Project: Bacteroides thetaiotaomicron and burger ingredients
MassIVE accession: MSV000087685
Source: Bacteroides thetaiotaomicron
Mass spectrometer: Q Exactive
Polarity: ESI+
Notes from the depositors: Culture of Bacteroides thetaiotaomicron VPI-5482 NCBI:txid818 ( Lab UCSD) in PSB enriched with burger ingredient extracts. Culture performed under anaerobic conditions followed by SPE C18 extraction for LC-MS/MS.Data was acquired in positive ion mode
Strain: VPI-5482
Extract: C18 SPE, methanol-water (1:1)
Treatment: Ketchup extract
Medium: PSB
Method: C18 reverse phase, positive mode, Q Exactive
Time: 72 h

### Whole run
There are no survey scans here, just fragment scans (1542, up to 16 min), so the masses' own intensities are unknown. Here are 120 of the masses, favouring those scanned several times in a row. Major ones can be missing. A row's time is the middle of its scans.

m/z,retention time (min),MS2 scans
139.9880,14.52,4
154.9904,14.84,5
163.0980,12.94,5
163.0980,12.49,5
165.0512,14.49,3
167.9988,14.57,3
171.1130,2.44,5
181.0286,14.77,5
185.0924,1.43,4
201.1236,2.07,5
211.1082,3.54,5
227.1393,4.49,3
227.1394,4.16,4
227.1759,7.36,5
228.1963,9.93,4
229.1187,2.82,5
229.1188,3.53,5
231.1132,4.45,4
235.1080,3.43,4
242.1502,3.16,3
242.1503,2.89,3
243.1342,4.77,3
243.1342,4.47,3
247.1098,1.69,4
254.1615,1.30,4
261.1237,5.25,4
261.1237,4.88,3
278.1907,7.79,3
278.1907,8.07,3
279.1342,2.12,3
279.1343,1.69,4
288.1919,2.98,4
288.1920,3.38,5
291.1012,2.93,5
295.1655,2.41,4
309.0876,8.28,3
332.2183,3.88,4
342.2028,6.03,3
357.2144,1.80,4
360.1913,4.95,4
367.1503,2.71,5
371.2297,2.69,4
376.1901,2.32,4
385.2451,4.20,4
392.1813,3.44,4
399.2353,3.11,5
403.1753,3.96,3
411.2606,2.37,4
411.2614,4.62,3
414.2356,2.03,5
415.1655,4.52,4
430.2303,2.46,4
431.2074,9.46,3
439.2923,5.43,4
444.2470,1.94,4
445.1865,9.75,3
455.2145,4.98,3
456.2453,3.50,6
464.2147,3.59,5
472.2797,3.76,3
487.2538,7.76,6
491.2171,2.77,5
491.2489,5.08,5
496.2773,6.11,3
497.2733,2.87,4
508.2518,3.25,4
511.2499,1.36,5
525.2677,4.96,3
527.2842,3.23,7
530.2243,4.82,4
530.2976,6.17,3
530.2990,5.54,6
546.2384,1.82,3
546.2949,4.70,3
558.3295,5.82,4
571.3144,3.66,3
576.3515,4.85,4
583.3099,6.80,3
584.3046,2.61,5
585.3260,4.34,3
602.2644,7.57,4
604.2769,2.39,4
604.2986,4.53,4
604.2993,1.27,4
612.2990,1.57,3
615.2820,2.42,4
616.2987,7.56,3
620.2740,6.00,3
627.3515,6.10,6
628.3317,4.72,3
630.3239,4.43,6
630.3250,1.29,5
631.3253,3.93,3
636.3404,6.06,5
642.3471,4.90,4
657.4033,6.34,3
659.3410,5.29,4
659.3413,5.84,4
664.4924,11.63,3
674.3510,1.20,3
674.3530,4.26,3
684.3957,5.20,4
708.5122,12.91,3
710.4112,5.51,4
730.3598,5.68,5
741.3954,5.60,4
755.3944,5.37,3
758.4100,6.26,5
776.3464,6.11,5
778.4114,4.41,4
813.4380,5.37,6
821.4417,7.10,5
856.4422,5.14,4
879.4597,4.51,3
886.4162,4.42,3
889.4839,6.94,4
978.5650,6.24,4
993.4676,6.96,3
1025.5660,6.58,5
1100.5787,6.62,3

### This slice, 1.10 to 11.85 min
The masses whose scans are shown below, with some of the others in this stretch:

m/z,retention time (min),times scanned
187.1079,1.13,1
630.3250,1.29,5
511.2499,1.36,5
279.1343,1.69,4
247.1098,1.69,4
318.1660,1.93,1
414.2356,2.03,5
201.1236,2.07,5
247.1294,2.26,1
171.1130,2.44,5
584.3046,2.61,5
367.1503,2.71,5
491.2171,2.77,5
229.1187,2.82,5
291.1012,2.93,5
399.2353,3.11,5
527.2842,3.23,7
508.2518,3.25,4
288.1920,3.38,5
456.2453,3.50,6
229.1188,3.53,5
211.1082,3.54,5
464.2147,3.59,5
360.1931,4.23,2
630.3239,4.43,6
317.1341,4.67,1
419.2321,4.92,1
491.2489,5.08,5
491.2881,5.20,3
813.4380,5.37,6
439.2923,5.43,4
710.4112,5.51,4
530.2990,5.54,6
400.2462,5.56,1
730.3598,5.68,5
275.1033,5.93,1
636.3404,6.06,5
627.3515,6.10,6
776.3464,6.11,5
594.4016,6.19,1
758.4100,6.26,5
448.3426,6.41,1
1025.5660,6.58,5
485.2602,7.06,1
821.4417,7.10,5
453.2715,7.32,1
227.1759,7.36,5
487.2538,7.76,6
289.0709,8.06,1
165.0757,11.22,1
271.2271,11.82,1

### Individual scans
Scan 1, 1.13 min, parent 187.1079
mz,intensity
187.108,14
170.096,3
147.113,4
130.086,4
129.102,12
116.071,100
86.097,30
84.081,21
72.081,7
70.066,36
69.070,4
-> Composition C8H15N2O3+; not identified further. Likely class: Carboxylic acids and derivatives.
Peak assignments: 70.066 = C4H8N+ loss of C4H7NO3; 72.081 = C4H10N+ loss of C4H5NO3; 84.081 = C5H10N+ loss of C3H5NO3; 86.097 = C5H12N+ loss of C3H3NO3; 116.071 = C5H10NO2+ loss of C3H5NO; 129.102 = C6H13N2O+ loss of C2H2O2; 187.108 = C8H15N2O3+ (precursor)

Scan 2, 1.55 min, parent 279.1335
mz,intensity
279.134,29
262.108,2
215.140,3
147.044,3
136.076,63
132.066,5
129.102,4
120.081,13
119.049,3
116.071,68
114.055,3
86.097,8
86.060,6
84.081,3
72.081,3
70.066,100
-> Likely formula C14H18N2O4 ([M+H]+, ion C14H19N2O4+). Likely class: Carboxylic acids and derivatives.
Peak assignments: 70.066 = C4H8N+; 86.060 = C4H8NO+ loss of C10H11NO3; 86.097 = C5H12N+ loss of C9H7NO4; 116.071 = C5H10NO2+ loss of C9H9NO2; 120.081 = C8H10N+ loss of C6H9NO4; 132.066 = C5H10NO3+ loss of C9H9NO; 136.076 = C8H10NO+ loss of C6H9NO3; 279.134 = C14H19N2O4+ (precursor)

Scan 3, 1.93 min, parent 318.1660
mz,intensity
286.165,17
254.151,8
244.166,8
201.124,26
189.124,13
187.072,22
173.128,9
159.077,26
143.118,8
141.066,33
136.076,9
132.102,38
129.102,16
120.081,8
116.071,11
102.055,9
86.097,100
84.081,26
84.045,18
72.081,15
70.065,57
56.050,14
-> Likely formula C13H23N3O6 ([M+H]+, ion C13H24N3O6+).
Peak assignments: 56.050 = C3H6N+; 70.065 = C4H8N+; 72.081 = C4H10N+; 84.045 = C4H6NO+; 84.081 = C5H10N+; 86.097 = C5H12N+; 102.055 = C4H8NO2+; 116.071 = C5H10NO2+; 120.081 = C8H10N+ loss of C5H14N2O6; 129.102 = C6H13N2O+ loss of C7H11NO5; 132.102 = C6H14NO2+ loss of C7H10N2O4; 136.076 = C8H10NO+ loss of C5H14N2O5; 141.066 = C6H9N2O2+ loss of C7H15NO4; 143.118 = C7H15N2O+ loss of C6H9NO5; 159.077 = C6H11N2O3+ loss of C7H13NO3; 173.128 = C8H17N2O2+ loss of C5H7NO4; 187.072 = C7H11N2O4+ loss of C6H13NO2; 189.124 = C8H17N2O3+ loss of C5H7NO3; 201.124 = C9H17N2O3+ loss of C4H7NO3; 244.166 = C11H22N3O3+ loss of C2H2O3; 254.151 = C12H20N3O3+ loss of CH2O2 + H2O

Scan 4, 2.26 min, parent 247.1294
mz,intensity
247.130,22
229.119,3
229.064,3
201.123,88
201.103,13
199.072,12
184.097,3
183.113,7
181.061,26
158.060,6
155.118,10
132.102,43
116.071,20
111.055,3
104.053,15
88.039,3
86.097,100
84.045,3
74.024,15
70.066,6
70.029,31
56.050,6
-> Likely formula C10H18N2O5 ([M+H]+, ion C10H19N2O5+).
Peak assignments: 56.050 = C3H6N+ loss of C7H13NO5; 70.029 = C3H4NO+ loss of C7H15NO4; 70.066 = C4H8N+ loss of C6H11NO5; 74.024 = C2H4NO2+ loss of C8H15NO3; 86.097 = C5H12N+ loss of C5H7NO5; 116.071 = C5H10NO2+ loss of C5H9NO3; 132.102 = C6H14NO2+ loss of C4H5NO3; 155.118 = C8H15N2O+ loss of C2H4O4; 158.060 = C10H8NO+; 181.061 = C8H9N2O3+; 183.113 = C9H15N2O2+ loss of CH2O2 + H2O; 199.072 = C8H11N2O4+; 201.123 = C9H17N2O3+ loss of CH2O2; 247.130 = C10H19N2O5+ (precursor)
Chance of each structure for C10H18N2O5 [M+H]+: beta-Aspartylleucine, CC(C)CC(NC(=O)CC(N)C(=O)O)C(=O)O, p=43%; Asp-Ile, CCC(C)C(NC(=O)C(N)CC(=O)O)C(=O)O, p=3%; something else, p=54%

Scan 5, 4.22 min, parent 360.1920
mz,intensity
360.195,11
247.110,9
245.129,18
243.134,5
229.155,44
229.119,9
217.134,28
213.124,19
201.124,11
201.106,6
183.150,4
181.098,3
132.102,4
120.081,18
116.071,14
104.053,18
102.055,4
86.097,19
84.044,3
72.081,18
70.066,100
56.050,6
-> Composition C19H26N3O4+; not identified further. Possibly formed in the source.
Peak assignments: 56.050 = C3H6N+; 70.066 = C4H8N+; 72.081 = C4H10N+; 86.097 = C5H12N+; 116.071 = C5H10NO2+; 120.081 = C8H10N+; 132.102 = C6H14NO2+; 201.124 = C9H17N2O3+ loss of C10H9NO; 213.124 = C10H17N2O3+ loss of C9H9NO; 217.134 = C13H17N2O+ loss of C6H9NO3; 229.119 = C10H17N2O4+ loss of C9H9N; 229.155 = C11H21N2O3+ loss of C8H5NO; 243.134 = C11H19N2O4+ loss of C8H7N; 245.129 = C14H17N2O2+ loss of C5H9NO2; 360.195 = C19H26N3O4+ (precursor)

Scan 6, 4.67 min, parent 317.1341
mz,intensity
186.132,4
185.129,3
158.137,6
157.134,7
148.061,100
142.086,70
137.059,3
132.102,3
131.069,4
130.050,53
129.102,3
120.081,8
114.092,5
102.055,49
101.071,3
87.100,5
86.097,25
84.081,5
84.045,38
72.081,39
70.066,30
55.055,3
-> Likely formula C13H20N2O7 ([M+H]+, ion C13H21N2O7+). Likely class: Carboxylic acids and derivatives.
Peak assignments: 70.066 = C4H8N+; 72.081 = C4H10N+; 84.045 = C4H6NO+; 84.081 = C5H10N+; 86.097 = C5H12N+; 102.055 = C4H8NO2+; 114.092 = C6H12NO+; 120.081 = C8H10N+ loss of C5H11NO7; 130.050 = C5H8NO3+ loss of C8H13NO4; 142.086 = C7H12NO2+ loss of C6H9NO5; 148.061 = C5H10NO4+ loss of C8H11NO3; 157.134 = C8H17N2O+ loss of C5H4O6
Chance of each structure for C13H20N2O7 [M+H]+: CC(=O)C(=O)NC(C(=O)NC(CCC(=O)O)C(=O)O)C(C)C (in silico), p=12%; something else, p=88%

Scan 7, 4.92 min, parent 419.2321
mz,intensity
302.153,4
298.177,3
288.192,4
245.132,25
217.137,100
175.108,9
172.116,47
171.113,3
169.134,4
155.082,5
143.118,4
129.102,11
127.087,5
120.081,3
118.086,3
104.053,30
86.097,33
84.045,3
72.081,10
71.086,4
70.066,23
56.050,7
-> Likely formula C18H34N4O5S ([M+H]+, ion C18H35N4O5S+). Likely class: Polypeptides.
Peak assignments: 56.050 = C3H6N+; 70.066 = C4H8N+; 72.081 = C4H10N+; 86.097 = C5H12N+; 104.053 = C4H10NS+; 127.087 = C6H11N2O+; 129.102 = C6H13N2O+; 143.118 = C7H15N2O+; 155.082 = C7H11N2O2+; 169.134 = C9H17N2O+; 172.116 = C9H18NS+; 175.108 = C7H15N2O3+; 217.137 = C10H21N2OS+; 245.132 = C11H21N2O2S+ loss of C7H14N2O3; 302.153 = C13H24N3O3S+ loss of C5H11NO2
Chance of each structure for C18H34N4O5S [M+H]+: CSCCC(N)C(=O)NC(CC(C)C)C(=O)NCC(=O)NC(C(=O)O)C(C)C (in silico), p=7%; CCC(C)C(NC(=O)C(N)CCSC)C(=O)NCC(=O)NC(C(=O)O)C(C)C (in silico), p=5%; something else, p=88%

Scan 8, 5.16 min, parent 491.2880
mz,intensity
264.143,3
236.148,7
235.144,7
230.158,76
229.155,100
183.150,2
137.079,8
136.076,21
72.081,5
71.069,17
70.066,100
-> Composition C25H39N4O6+; not identified further. Likely class: Carboxylic acids and derivatives.
Peak assignments: 70.066 = C4H8N+; 72.081 = C4H10N+; 136.076 = C8H10NO+; 229.155 = C11H21N2O3+; 235.144 = C13H19N2O2+

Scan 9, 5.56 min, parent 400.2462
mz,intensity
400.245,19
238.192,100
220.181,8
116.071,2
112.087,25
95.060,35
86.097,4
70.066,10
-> Likely formula C19H33N3O6 ([M+H]+, ion C19H34N3O6+).
Peak assignments: 70.066 = C4H8N+; 95.060 = C5H7N2+; 112.087 = C5H10N3+; 220.181 = C13H22N3+ loss of C6H12O6; 238.192 = C13H24N3O+ loss of C6H10O5; 400.245 = C19H34N3O6+ (precursor)
Chance of each structure for C19H33N3O6 [M+H]+: CCCCCCCC(=O)NCCc1cncn1C1OC(CO)C(O)C(O)C1O (in silico), p=18%; something else, p=82%

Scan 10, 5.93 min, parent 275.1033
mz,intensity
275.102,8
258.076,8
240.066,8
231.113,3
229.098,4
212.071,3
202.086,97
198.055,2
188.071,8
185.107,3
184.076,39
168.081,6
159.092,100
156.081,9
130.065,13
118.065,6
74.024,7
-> Formula only (level 4): C14H14N2O4, [M+H]+.
Peak assignments: 74.024 = C2H4NO2+; 118.065 = C8H8N+ loss of C6H7NO4; 130.065 = C9H8N+ loss of C5H7NO4; 156.081 = C11H10N+ loss of C3H5NO4; 159.092 = C10H11N2+ loss of C4H4O4; 168.081 = C12H10N+ loss of C2H5NO4; 184.076 = C12H10NO+ loss of C2H5NO3; 188.071 = C11H10NO2+ loss of C3H5NO2; 202.086 = C12H12NO2+ loss of C2H3NO2; 240.066 = C14H10NO3+ loss of H2O + NH3; 258.076 = C14H12NO4+ loss of NH3; 275.102 = C14H15N2O4+ (precursor)

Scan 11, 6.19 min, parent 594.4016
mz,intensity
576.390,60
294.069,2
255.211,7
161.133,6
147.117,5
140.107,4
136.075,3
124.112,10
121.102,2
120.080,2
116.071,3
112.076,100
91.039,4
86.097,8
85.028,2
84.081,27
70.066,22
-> Composition C33H56NO8+; not identified further. Likely class: Steroids and steroid derivatives.
Peak assignments: 70.066 = C4H8N+; 84.081 = C5H10N+; 86.097 = C5H12N+; 91.039 = C3H7O3+; 112.076 = C6H10NO+; 124.112 = C8H14N+; 140.107 = C8H14NO+; 147.117 = C11H15+; 161.133 = C12H17+; 255.211 = C19H27+; 576.390 = C33H54NO7+ loss of H2O

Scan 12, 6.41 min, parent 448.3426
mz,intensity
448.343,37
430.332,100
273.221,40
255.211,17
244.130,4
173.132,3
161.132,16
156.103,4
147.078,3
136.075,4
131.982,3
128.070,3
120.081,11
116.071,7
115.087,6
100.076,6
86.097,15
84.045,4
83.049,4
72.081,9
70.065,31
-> Composition C27H46NO4+; not identified further. Likely class: Steroids and steroid derivatives.
Peak assignments: 70.065 = C4H8N+; 72.081 = C4H10N+; 86.097 = C5H12N+; 100.076 = C5H10NO+; 116.071 = C5H10NO2+; 120.081 = C8H10N+; 161.132 = C12H17+; 255.211 = C19H27+ loss of C8H19NO4; 273.221 = C19H29O+ loss of C8H17NO3; 430.332 = C27H44NO3+ loss of H2O; 448.343 = C27H46NO4+ (precursor)

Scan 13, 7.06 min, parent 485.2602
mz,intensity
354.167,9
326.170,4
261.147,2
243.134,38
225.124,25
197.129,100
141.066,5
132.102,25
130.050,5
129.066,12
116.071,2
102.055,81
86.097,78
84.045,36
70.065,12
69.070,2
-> Likely formula C22H36N4O8 ([M+H]+, ion C22H37N4O8+). Likely class: Polypeptides.
Peak assignments: 70.065 = C4H8N+; 84.045 = C4H6NO+; 86.097 = C5H12N+; 102.055 = C4H8NO2+; 129.066 = C5H9N2O2+; 130.050 = C5H8NO3+; 132.102 = C6H14NO2+; 141.066 = C6H9N2O2+; 197.129 = C10H17N2O2+; 225.124 = C11H17N2O3+; 243.134 = C11H19N2O4+; 354.167 = C16H24N3O6+ loss of C6H13NO2

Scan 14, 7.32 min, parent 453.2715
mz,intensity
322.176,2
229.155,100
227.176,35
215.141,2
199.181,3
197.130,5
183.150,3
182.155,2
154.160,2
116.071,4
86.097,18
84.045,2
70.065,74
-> Composition C22H37N4O6+; not identified further.
Peak assignments: 70.065 = C4H8N+; 86.097 = C5H12N+; 116.071 = C5H10NO2+; 197.130 = C10H17N2O2+; 227.176 = C12H23N2O2+; 229.155 = C11H21N2O3+

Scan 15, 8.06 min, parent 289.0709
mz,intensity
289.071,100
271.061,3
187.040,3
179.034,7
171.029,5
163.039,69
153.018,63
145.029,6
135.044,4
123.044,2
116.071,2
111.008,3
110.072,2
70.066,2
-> [M+H]+, C15H12O6, O=C1CC(c2ccc(O)c(O)c2)Oc2cc(O)cc(O)c21, Eriodictyol [level 2] Could also be O=C1c2cc(O)cc(O)c2OCC1c1ccc(O)c(O)c1. Class: Phenylpropanoids and polyketides / Flavonoids.
Peak assignments: 111.008 = C5H3O3+ loss of C10H10O3; 123.044 = C7H7O2+ loss of C8H6O4; 135.044 = C8H7O2+ loss of C7H6O4; 145.029 = C9H5O2+ loss of C6H8O4; 153.018 = C7H5O4+ loss of C8H8O2; 163.039 = C9H7O3+ loss of C6H6O3; 171.029 = C7H7O5+ loss of C8H6O; 179.034 = C9H7O4+ loss of C6H6O2; 187.040 = C11H7O3+ loss of C4H6O3; 271.061 = C15H11O5+ loss of H2O; 289.071 = C15H13O6+ (precursor)

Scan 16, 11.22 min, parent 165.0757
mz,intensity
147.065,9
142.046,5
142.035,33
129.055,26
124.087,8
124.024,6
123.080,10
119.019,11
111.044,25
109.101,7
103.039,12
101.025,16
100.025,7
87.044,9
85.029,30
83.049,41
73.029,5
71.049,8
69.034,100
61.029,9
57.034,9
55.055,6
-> Composition C6H13O5+; not identified further.
Peak assignments: 55.055 = C4H7+ loss of C2H6O5; 57.034 = C3H5O+ loss of C3H8O4; 61.029 = C2H5O2+ loss of C4H8O3; 69.034 = C4H5O+; 71.049 = C4H7O+ loss of C2H6O4; 73.029 = C3H5O2+ loss of C3H8O3; 83.049 = C5H7O+; 85.029 = C4H5O2+; 87.044 = C4H7O2+ loss of C2H6O3; 103.039 = C4H7O3+ loss of C2H6O2; 111.044 = C6H7O2+ loss of 3 H2O; 129.055 = C6H9O3+ loss of 2 H2O; 147.065 = C6H11O4+ loss of H2O

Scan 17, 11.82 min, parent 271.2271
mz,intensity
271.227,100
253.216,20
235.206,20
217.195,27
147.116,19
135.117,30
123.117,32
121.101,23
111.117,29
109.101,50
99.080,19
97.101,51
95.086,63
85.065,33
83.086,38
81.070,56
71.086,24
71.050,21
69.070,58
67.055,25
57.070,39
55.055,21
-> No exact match. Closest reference: FA 16:1 ([M+H-H2O]+ 237.2213), shifted by +34.0055 (+H2O2). 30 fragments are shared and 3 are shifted. Ion formula C16H31O3+. Suggests two hydroxyls across a double bond. The formula is firmer than the structure.
Peak assignments: 55.055 = C4H7+; 57.070 = C4H9+; 67.055 = C5H7+; 69.070 = C5H9+; 71.050 = C4H7O+; 71.086 = C5H11+; 81.070 = C6H9+ loss of C10H22O3; 83.086 = C6H11+ loss of C10H20O3; 85.065 = C5H9O+ loss of C11H22O2; 95.086 = C7H11+ loss of C9H20O3; 97.101 = C7H13+ loss of C9H18O3; 99.080 = C6H11O+ loss of C10H20O2; 109.101 = C8H13+ loss of C8H18O3; 111.117 = C8H15+ loss of C8H16O3; 121.101 = C9H13+; 123.117 = C9H15+ loss of C7H16O3; 135.117 = C10H15+; 253.216 = C16H29O2+ loss of H2O; 271.227 = C16H31O3+ (precursor)

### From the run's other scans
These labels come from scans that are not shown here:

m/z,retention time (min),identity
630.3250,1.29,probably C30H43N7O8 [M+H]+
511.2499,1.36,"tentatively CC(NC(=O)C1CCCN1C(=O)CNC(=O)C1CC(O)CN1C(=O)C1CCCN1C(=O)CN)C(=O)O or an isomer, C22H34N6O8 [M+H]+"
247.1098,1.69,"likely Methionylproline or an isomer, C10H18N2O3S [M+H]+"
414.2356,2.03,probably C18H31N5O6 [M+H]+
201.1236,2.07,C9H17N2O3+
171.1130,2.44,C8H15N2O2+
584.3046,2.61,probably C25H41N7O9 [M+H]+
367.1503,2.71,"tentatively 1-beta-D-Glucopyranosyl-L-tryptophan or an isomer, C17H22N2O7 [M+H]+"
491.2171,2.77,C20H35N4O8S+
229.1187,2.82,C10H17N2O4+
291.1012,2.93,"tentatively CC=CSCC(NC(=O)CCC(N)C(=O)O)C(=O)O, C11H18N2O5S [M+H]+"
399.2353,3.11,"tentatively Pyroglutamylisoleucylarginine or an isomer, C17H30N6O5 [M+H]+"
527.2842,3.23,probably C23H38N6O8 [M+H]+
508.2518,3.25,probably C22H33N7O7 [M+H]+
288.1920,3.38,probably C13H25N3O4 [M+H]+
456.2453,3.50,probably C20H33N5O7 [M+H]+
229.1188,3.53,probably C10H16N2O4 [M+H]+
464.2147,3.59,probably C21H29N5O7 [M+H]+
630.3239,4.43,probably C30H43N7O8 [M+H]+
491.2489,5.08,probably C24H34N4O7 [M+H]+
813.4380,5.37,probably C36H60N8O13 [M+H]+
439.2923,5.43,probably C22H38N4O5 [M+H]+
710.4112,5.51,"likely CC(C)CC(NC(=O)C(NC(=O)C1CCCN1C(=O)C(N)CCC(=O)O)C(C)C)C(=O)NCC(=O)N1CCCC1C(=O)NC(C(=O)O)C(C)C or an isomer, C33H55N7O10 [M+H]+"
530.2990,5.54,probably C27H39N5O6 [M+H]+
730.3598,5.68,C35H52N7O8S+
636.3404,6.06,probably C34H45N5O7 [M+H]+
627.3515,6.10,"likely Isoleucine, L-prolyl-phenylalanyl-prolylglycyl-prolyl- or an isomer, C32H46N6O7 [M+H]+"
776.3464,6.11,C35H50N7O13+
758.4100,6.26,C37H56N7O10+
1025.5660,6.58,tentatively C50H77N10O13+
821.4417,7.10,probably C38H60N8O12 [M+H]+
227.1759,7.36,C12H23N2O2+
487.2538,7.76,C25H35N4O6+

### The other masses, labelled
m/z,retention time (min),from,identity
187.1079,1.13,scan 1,C8H15N2O3+
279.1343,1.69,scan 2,probably C14H18N2O4 [M+H]+
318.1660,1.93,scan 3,probably C13H23N3O6 [M+H]+
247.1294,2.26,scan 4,probably C10H18N2O5 [M+H]+
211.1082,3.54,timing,probably [M+H-H2O]+ of the molecule that gives 229.1188 (C10H16N2O4)
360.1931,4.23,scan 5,probably C19H26N3O4+
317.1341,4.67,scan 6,probably C13H20N2O7 [M+H]+
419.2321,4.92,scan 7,probably C18H34N4O5S [M+H]+
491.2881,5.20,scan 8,C25H39N4O6+
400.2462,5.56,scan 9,probably C19H33N3O6 [M+H]+
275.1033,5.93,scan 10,probably C14H14N2O4 [M+H]+
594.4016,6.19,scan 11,C33H56NO8+
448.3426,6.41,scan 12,C27H46NO4+
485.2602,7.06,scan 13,probably C22H36N4O8 [M+H]+
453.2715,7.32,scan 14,C22H37N4O6+
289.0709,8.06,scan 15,"putatively Eriodictyol or an isomer, C15H12O6 [M+H]+"
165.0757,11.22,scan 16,C6H13O5+
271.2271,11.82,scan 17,C16H31O3+

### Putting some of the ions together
- At 3.53 min, 2 masses probably come from one molecule, C10H16N2O4: 229.1188 [M+H]+ and 211.1082 [M+H-H2O]+.